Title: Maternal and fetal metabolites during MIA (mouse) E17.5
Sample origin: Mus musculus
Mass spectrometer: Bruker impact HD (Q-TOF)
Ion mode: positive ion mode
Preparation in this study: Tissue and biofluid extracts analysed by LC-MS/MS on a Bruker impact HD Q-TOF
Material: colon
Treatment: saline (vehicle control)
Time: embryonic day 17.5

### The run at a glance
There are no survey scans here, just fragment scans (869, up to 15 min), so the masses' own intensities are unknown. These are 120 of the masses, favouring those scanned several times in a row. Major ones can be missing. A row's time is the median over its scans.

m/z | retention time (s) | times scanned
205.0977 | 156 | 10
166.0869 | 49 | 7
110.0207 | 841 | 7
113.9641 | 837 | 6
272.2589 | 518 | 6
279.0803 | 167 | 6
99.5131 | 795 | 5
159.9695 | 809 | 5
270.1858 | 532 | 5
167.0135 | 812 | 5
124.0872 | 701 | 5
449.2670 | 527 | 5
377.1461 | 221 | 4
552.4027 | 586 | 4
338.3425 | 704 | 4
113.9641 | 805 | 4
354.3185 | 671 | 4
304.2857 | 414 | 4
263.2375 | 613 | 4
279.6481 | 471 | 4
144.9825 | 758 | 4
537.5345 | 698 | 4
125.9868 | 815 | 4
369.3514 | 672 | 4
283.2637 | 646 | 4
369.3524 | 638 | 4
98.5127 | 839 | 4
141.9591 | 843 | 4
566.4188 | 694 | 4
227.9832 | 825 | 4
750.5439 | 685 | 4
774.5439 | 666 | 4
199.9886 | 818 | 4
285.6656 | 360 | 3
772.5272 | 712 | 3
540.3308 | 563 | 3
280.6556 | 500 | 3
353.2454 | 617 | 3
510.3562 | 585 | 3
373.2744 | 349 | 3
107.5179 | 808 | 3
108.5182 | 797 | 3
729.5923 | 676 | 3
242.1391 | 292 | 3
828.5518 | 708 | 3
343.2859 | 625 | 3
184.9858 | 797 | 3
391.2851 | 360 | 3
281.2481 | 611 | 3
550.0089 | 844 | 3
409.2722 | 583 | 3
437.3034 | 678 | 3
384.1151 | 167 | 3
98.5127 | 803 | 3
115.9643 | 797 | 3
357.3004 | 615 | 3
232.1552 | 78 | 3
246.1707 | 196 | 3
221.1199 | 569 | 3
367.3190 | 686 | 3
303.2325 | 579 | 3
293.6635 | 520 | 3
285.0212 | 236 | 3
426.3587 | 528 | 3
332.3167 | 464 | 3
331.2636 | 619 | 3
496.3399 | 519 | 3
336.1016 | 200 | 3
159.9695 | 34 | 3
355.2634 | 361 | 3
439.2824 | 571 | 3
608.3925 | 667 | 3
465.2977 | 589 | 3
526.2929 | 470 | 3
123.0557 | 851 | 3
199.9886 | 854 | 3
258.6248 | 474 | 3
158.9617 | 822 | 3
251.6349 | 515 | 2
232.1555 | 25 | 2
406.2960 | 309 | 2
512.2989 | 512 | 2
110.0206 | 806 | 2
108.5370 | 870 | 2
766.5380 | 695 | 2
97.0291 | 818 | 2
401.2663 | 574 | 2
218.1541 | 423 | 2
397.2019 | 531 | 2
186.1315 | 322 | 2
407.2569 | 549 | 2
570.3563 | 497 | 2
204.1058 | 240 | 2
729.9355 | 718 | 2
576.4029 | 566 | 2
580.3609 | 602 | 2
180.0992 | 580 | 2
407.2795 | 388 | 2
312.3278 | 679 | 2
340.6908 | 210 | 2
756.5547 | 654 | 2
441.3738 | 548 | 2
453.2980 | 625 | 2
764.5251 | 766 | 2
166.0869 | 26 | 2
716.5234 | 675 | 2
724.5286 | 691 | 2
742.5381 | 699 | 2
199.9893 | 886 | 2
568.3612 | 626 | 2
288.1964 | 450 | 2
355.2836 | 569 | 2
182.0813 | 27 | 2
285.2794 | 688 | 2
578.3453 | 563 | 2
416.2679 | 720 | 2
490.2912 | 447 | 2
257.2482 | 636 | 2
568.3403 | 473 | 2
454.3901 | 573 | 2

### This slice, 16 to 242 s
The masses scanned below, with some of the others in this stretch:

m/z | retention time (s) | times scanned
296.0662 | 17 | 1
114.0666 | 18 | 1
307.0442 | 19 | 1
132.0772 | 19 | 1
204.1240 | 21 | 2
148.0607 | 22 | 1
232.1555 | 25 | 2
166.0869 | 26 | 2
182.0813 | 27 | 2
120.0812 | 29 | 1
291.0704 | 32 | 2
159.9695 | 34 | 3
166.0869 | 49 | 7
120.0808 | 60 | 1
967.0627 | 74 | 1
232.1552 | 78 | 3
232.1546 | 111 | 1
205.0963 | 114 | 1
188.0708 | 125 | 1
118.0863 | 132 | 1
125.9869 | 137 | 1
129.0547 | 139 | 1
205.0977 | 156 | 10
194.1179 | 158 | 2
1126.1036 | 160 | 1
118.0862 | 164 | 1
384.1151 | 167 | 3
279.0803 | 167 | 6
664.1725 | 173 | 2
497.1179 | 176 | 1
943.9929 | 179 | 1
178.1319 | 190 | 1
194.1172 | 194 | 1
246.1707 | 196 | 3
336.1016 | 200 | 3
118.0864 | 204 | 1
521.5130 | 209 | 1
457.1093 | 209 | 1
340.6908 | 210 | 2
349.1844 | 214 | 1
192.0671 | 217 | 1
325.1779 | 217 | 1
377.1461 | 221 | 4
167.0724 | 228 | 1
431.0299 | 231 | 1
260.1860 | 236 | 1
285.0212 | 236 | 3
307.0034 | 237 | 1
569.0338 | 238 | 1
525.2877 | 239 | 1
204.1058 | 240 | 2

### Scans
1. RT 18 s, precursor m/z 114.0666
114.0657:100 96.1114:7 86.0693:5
Tentative composition C4H8N3O+. Another ion of the same compound would help confirm this.

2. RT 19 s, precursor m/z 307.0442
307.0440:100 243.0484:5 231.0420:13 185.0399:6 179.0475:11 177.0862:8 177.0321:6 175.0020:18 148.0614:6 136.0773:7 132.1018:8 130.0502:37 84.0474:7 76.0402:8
Tentatively Inosine, O=c1nc[nH]c2c1ncn2C1OC(CO)C(O)C1O (C10H12N4O5, [M+K]+). Another ion of the same compound would help confirm this.
Assigned peaks: 76.0402 C2H6NO2+ | 130.0502 C5H8NO3+ | 148.0614 C5H10NO4+ | 175.0020 C5H4KN4O+ | 177.0321 C8H10KO2+ | 179.0475 C8H12KO2+ | 231.0420 C9H10KN3O2+• | 307.0440 C10H12KN4O5+ (precursor)

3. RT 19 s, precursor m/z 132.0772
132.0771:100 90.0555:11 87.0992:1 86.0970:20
Composition C4H10N3O2+; not identified further.

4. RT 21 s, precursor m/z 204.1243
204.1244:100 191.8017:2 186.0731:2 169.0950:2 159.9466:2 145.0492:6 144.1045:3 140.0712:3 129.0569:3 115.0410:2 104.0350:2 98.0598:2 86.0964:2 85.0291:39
Composition C9H18NO4+; not identified further. A better scan would help confirm this.
Assigned peaks: 85.0291 C4H5O2+ | 86.0964 C5H12N+ | 98.0598 C5H8NO+ | 104.0350 C3H6NO3+ | 140.0712 C7H10NO2+ | 145.0492 C6H9O4+ (loss of C3H9N) | 204.1244 C9H18NO4+ (precursor)

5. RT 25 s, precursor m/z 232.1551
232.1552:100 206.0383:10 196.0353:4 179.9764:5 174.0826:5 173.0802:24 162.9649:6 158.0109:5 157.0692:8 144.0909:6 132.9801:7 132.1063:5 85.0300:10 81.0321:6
Composition C11H22NO4+; not identified further. A better scan would help confirm this.

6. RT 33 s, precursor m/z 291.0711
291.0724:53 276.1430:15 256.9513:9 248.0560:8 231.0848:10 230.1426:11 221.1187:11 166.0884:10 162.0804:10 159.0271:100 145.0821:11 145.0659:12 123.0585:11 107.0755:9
[M+Na]+ of C10H12N4O5, probably Inosine, O=c1nc[nH]c2c1ncn2C1OC(CO)C(O)C1O. Likely class: Purine nucleosides. Another ion of the same compound would help confirm this.
Assigned peaks: 159.0271 C4H8NaO5+ | 162.0804 C9H10N2O+• | 291.0724 C10H12N4NaO5+ (precursor)

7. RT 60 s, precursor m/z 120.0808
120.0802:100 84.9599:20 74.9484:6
Composition C8H10N+; not identified further. A better scan would help confirm this.

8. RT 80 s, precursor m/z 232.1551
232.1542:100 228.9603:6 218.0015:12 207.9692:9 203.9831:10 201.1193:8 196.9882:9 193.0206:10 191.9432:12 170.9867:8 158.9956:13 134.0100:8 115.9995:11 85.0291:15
Composition C11H22NO4+; not identified further. A better scan would help confirm this.

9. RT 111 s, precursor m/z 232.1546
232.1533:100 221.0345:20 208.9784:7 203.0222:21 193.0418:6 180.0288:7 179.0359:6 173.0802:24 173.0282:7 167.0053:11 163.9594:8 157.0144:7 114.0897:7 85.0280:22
Fragments with one fitting formula: 85.0280 C4H5O2+. Formula: undetermined. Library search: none.

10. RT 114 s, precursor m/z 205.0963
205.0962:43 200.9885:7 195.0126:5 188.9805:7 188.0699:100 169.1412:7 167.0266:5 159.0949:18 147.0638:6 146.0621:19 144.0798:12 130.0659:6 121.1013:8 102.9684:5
Precursor loses NH3 to 188.0699. Fragments with one fitting formula: 130.0659 C9H8N+, 121.1013 C9H13+. Formula: undetermined. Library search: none.

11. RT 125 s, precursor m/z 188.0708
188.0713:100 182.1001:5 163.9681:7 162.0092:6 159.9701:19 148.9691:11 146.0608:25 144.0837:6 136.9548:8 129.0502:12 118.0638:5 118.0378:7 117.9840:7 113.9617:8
Composition C11H10NO2+; not identified further.

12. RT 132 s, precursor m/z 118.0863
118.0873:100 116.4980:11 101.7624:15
Composition C5H12NO2+; not identified further. A better scan would help confirm this.

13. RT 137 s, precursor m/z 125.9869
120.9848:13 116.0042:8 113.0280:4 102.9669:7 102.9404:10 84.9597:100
Reads as calcium adduct ion (CaC3H4NO2+).

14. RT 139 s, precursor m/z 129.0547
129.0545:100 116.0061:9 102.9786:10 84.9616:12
Tentative composition C6H9O3+.

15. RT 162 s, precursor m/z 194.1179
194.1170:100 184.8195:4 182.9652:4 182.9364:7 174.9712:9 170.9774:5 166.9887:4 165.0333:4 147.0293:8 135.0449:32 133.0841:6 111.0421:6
Tentative composition C11H16NO2+.

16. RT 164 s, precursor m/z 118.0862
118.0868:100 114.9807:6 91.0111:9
Tentative composition C5H12NO2+. A better scan would help confirm this.

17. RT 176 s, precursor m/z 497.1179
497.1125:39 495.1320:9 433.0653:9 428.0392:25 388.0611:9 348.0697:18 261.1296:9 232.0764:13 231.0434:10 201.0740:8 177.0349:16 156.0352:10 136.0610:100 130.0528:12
Ion C18H22N6O9P+, likely [M+H]+ of C18H21N6O9P; structure open.
Assigned peaks: 136.0610 C4H10NO4+ | 433.0653 C16H14N6O7P+
Structure candidates for C18H21N6O9P [M+H]+, most likely first: 0.43 2-Amino-3-hydroxy-4-methylbenzoyl-AMP, Cc1ccc(C(=O)OP(=O)(O)OCC2OC(n3cnc4c(N)ncnc43)C(O)C2O)c(N)c1O | 0.57 something else

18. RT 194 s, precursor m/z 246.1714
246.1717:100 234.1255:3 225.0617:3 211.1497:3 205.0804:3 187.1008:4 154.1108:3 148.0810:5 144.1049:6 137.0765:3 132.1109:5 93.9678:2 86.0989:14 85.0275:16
Composition C12H24NO4+; not identified further. A better scan would help confirm this.

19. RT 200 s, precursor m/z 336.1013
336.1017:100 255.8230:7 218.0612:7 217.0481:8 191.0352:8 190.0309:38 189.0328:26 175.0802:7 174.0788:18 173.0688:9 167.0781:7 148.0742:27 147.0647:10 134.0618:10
Tentative composition C15H18N3O4S+.
Assigned peaks: 174.0788 C10H10N2O+• | 217.0481 C10H7N3O3+• | 336.1017 C15H18N3O4S+ (precursor)
Structure candidates for C15H17N3O4S [M+H]+, most likely first: 0.12 O=C(O)CNC(=O)C1CSC(Cc2c[nH]c3ccc(O)cc23)N1 (in silico) | 0.88 something else

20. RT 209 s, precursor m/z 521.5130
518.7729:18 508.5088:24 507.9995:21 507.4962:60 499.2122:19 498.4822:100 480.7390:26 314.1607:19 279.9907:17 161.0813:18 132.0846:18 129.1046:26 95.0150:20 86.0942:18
Formula: undetermined. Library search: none.

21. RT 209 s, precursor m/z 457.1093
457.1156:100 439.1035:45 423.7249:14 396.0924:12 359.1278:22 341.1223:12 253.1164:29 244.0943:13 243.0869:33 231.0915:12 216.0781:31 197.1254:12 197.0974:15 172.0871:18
Fragments with one fitting formula: 172.0871 C10H10N3+. Formula: undetermined. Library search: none.

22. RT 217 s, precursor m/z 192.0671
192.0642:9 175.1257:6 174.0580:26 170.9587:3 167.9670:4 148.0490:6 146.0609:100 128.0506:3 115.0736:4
Precursor loses H2O to 174.0580, CH2O2 to 146.0609. Formula: undetermined. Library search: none.

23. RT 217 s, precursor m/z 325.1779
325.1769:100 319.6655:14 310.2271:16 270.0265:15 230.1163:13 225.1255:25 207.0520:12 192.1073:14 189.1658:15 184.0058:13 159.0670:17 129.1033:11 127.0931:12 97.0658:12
Fragments with one fitting formula: 159.0670 C8H7N4+, 129.1033 C6H13N2O+, 97.0658 C6H9O+. Formula: undetermined. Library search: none.

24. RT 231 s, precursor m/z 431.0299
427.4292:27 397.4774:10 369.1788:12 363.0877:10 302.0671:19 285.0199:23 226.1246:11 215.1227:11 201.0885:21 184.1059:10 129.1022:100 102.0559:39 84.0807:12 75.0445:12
Fragments with one fitting formula: 102.0559 C4H8NO2+, 84.0807 C5H10N+, 75.0445 C3H7O2+. Formula: undetermined. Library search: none.

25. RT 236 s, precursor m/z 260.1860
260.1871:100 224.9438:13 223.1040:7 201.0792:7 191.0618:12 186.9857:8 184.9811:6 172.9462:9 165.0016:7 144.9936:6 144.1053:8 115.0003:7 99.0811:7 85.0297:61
Tentative composition C13H26NO4+.

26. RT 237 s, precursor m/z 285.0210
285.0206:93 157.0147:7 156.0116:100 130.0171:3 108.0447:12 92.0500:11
[M+H]+ of C10H9ClN4O2S: Sulfachloropyridazine, Nc1ccc(S(=O)(=O)Nc2ccc(Cl)nn2)cc1, or an isomer much like it. Likely class: Benzene and substituted derivatives.
Assigned peaks: 92.0500 C6H6N+ | 108.0447 C6H6NO+ | 156.0116 C6H6NO2S+ | 285.0206 C10H10ClN4O2S+ (precursor)
Structure candidates for C10H9ClN4O2S [M+H]+, most likely first: 0.46 Sulfachloropyridazine, Nc1ccc(S(=O)(=O)Nc2ccc(Cl)nn2)cc1 | 0.04 Sulfaclozine, Nc1ccc(S(=O)(=O)Nc2cncc(Cl)n2)cc1 | 0.50 something else

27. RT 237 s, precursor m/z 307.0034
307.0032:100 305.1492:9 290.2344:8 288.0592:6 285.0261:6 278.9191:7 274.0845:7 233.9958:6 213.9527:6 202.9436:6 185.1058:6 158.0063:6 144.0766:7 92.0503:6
Elutes with scan 26, and together they fit one molecule, C10H9ClN4O2S, as [M+H]+ there and [M+Na]+ here. So this ion is probably C10H9ClN4NaO2S+.

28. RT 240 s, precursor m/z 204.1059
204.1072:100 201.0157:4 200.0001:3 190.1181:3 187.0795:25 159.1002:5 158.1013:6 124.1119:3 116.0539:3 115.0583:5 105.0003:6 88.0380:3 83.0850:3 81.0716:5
Tentative composition C9H18NO2S+.
Assigned peaks: 83.0850 C6H11+ | 105.0003 C3H5O2S+ (loss of C6H13N) | 115.0583 C6H11S+ (loss of C3H7NO2) | 116.0539 C5H10NS+ (loss of C4H8O2) | 124.1119 C8H14N+ (loss of CH4O2S) | 158.1013 C8H16NS+ (loss of CH2O2) | 187.0795 C9H15O2S+ (loss of NH3) | 204.1072 C9H18NO2S+ (precursor)

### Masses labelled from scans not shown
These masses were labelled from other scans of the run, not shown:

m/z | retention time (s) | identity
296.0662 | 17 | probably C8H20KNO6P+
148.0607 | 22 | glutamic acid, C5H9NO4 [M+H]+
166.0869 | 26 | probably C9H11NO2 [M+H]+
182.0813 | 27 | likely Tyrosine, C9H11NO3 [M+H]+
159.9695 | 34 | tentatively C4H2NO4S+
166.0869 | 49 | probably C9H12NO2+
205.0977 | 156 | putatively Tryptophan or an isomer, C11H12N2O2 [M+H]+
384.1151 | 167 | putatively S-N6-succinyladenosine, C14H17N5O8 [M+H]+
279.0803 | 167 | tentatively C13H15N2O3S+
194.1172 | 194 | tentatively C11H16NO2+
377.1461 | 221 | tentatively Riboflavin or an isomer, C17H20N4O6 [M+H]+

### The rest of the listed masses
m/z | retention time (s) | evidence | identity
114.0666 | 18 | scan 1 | tentatively C4H8N3O+
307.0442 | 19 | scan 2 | tentatively Inosine, C10H12N4O5 [M+K]+
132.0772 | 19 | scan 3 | probably C4H10N3O2+
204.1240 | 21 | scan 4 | probably C9H18NO4+
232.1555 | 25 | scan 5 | probably C11H22NO4+
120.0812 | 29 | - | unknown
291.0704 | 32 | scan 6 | likely Inosine, C10H12N4O5 [M+Na]+
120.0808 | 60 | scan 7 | probably C8H10N+
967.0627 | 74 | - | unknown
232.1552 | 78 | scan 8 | probably C11H22NO4+
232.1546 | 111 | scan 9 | unknown
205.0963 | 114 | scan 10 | unknown
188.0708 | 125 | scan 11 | probably C11H10NO2+
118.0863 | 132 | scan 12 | probably C5H12NO2+
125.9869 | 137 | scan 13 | probably a calcium adduct ion
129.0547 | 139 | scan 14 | tentatively C6H9O3+
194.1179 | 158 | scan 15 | tentatively C11H16NO2+
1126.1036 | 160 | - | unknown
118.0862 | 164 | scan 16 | tentatively C5H12NO2+
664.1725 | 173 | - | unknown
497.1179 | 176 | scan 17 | probably C18H21N6O9P [M+H]+
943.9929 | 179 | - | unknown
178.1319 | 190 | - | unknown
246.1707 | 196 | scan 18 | probably C12H24NO4+
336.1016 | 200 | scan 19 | tentatively C15H18N3O4S+
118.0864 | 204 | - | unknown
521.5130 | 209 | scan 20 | unknown
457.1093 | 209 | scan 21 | unknown
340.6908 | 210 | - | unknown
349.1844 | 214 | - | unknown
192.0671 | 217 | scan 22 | unknown
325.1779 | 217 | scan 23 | unknown
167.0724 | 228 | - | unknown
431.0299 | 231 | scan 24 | unknown
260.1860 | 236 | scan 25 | tentatively C13H26NO4+
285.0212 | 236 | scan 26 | Sulfachloropyridazine or an isomer, C10H9ClN4O2S [M+H]+, often an added standard
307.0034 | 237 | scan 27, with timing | probably [M+Na]+ of the molecule that gives 285.0212 (Sulfachloropyridazine or an isomer), often an added standard
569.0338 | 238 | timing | probably [2M+H]+ of the molecule that gives 285.0212 (Sulfachloropyridazine or an isomer), often an added standard
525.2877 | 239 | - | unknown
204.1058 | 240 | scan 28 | tentatively C9H18NO2S+

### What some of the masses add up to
- At 236 s, 3 masses probably come from one molecule, Sulfachloropyridazine or an isomer (C10H9ClN4O2S), often an added standard: 285.0212 [M+H]+, 307.0034 [M+Na]+ and 569.0338 [2M+H]+.